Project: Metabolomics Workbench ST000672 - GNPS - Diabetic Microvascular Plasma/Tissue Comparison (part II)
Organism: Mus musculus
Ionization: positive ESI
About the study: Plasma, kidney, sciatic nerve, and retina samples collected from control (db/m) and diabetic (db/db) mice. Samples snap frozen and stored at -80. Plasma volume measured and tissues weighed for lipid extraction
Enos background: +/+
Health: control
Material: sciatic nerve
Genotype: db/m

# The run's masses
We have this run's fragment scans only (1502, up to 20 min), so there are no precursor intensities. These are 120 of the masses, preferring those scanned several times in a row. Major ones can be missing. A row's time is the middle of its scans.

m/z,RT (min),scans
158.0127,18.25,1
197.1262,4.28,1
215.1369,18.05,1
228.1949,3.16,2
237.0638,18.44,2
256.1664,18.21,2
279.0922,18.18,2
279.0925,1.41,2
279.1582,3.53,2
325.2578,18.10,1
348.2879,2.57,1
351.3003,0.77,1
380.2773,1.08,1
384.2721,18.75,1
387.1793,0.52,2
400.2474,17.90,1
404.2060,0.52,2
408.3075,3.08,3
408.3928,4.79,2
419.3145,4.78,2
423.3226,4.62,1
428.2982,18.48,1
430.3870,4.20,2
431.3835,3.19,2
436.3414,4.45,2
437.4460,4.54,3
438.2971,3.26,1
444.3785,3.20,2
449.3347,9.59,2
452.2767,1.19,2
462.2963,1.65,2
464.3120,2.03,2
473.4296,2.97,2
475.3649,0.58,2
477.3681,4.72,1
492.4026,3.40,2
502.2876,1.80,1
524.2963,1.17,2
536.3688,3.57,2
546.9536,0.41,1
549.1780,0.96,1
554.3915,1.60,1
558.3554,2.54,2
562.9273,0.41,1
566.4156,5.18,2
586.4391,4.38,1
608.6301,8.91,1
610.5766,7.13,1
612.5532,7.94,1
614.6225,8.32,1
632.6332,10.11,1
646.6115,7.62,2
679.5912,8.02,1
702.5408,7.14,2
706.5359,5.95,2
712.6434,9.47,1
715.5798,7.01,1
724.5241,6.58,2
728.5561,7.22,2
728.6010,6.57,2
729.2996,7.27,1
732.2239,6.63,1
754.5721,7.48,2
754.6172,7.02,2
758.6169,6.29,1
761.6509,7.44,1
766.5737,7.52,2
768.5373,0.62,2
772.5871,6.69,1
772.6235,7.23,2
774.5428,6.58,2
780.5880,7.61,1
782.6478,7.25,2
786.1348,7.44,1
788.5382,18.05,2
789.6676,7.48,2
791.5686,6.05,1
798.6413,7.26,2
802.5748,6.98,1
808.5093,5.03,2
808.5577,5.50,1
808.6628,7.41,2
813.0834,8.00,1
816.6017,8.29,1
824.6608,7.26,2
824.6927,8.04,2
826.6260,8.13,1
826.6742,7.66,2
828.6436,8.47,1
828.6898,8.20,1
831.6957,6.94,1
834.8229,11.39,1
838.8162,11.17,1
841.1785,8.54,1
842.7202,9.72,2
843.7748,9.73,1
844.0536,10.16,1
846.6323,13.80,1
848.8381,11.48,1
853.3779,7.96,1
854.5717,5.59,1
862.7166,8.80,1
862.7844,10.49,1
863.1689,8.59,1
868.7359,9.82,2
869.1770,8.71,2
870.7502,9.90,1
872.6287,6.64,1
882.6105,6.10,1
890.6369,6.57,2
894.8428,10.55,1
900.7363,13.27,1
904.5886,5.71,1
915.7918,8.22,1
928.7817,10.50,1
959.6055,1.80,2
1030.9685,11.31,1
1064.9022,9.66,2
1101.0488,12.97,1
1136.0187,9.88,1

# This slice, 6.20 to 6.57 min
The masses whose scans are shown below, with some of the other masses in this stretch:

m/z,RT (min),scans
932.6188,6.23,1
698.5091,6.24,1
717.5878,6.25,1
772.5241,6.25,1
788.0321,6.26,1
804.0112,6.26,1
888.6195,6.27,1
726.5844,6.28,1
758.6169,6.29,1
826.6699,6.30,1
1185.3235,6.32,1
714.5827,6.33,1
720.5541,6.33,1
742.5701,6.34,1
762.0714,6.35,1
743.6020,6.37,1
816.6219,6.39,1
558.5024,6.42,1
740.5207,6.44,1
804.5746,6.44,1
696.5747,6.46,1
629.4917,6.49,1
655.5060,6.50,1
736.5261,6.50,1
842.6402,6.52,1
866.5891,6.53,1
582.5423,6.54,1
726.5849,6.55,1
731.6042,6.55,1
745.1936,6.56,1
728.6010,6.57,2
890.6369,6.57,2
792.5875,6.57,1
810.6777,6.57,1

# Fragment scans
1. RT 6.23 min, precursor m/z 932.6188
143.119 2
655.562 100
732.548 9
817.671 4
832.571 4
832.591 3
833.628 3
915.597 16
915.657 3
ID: phosphatidylinositol; PI 40:4; C49H87O13P; [M+NH4]+. Sum composition; the individual chains are not resolved.

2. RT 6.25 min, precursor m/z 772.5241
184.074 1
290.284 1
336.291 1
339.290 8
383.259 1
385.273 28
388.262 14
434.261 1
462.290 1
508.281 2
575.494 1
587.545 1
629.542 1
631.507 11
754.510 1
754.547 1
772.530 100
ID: Assigned product ions: 508.281 C27H43NO6P+, 339.290 C21H39O3+. Ion formula C45H75NO7P+; adduct and structure open. Likely class: Glycerophospholipids.

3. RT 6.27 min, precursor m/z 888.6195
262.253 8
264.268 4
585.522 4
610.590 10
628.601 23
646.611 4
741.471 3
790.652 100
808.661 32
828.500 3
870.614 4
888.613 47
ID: Peaks explained: 808.661 C48H90NO8+, 790.652 C48H88NO7+, 628.601 C42H78NO2+. Tentatively the lipid SHexCer 42:3;O2 (C48H89NO11S, [M+H]+).

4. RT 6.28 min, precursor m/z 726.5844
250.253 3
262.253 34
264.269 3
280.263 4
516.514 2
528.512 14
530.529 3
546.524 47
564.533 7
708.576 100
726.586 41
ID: Fragments: 708.576 C42H78NO7+, 546.524 C36H68NO2+, 528.512 C36H66NO+, 262.253 C18H32N+. C42H80NO8+; most likely C42H79NO8 as [M+H]+. No structure assigned. Likely class: Sphingolipids.

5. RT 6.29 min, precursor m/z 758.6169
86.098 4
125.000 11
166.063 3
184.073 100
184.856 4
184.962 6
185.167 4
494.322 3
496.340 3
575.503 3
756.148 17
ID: C42H85N3O6P+; most likely C42H81N2O6P as [M+NH4]+. No structure assigned.

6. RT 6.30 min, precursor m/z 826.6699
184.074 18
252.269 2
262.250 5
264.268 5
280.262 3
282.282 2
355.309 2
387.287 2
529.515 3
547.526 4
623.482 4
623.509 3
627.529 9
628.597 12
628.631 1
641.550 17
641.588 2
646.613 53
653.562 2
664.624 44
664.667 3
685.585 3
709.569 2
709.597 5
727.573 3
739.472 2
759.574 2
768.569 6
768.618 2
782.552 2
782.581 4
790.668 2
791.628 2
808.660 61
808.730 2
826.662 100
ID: Losses from the precursor: H2O to 808.660, C6H10O5 to 664.624, C6H12O6 to 646.613.

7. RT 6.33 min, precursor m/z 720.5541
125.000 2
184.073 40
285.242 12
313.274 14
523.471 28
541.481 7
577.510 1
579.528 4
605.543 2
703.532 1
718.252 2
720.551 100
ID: Best ion formula, uncertain: C39H79NO8P+. This scan alone may not settle the call.

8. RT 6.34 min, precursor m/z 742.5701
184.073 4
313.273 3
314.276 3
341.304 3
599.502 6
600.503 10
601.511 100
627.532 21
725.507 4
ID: Candidate ion formulas, none certain: C42H81NO7P+, score 0.55. The first would be C42H80NO7P as [M+H]+.

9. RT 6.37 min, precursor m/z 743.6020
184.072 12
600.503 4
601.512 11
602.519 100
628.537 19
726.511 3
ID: Probably SM 37:2;O2, C42H83N2O6P, as [M+H]+. This scan alone may not settle the call.

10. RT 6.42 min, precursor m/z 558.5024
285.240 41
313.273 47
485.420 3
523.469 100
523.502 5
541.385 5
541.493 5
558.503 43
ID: Best ion formula, uncertain: C33H68NO5+.

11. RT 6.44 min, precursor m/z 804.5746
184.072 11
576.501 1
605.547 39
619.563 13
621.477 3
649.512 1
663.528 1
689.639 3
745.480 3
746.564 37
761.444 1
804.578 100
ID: Assigned ions: 746.564 C41H81NO8P+, 605.547 C39H73O4+. Lipid: PS 37:1 (C43H82NO10P, [M+H]+). Only the total of carbons and double bonds is known.

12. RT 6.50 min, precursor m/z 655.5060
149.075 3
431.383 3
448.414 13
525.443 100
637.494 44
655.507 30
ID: Losses from the precursor: H2O to 637.494. Fragment formulas: 637.494 C37H69N2O4S+, 448.414 C29H54NO2+. Best ion formula, uncertain: C37H71N2O5S+.

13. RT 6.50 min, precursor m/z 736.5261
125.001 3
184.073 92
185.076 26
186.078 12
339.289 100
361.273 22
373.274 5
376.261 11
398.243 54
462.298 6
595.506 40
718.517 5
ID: Best ion formula, uncertain: C42H75NO7P+. Likely class: Glycerophospholipids.

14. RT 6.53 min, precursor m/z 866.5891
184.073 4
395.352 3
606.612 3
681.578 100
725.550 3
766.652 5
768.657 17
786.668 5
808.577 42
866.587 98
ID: [M+H]+ of PS 42:5, C48H84NO10P (rule-based lipid annotation).

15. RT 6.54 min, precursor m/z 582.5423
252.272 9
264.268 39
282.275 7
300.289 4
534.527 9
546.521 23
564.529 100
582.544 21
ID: Losses from the precursor: 2 H2O to 546.521. Best ion formula, uncertain: C36H72NO4+. Another ion of the same compound would help confirm this.

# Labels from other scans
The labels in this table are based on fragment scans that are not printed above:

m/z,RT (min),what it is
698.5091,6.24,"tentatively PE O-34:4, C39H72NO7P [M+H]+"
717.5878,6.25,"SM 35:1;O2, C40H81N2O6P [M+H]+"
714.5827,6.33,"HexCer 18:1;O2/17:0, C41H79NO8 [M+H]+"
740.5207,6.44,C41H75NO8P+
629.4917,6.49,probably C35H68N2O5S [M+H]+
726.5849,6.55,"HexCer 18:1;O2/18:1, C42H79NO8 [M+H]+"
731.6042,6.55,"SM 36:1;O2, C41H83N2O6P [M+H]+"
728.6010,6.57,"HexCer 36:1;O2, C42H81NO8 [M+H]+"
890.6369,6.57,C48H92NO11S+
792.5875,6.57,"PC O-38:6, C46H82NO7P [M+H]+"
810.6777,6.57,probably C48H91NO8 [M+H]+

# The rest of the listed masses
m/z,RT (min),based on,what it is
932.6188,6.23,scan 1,"PI 40:4, C49H87O13P [M+NH4]+"
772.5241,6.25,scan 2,C45H75NO7P+
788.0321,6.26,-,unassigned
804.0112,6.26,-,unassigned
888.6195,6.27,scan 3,"tentatively SHexCer 42:3;O2, C48H89NO11S [M+H]+"
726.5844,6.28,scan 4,probably C42H79NO8 [M+H]+
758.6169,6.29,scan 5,probably C42H81N2O6P [M+NH4]+
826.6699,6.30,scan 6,unassigned
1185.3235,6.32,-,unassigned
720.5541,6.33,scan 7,tentatively C39H79NO8P+
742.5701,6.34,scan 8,unassigned
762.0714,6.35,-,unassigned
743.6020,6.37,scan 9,"likely SM 37:2;O2, C42H83N2O6P [M+H]+"
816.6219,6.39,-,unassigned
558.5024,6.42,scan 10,tentatively C33H68NO5+
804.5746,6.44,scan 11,"PS 37:1, C43H82NO10P [M+H]+"
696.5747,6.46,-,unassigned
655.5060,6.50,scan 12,tentatively C37H71N2O5S+
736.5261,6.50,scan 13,tentatively C42H75NO7P+
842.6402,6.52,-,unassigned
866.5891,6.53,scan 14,"PS 42:5, C48H84NO10P [M+H]+"
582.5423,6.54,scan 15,tentatively C36H72NO4+
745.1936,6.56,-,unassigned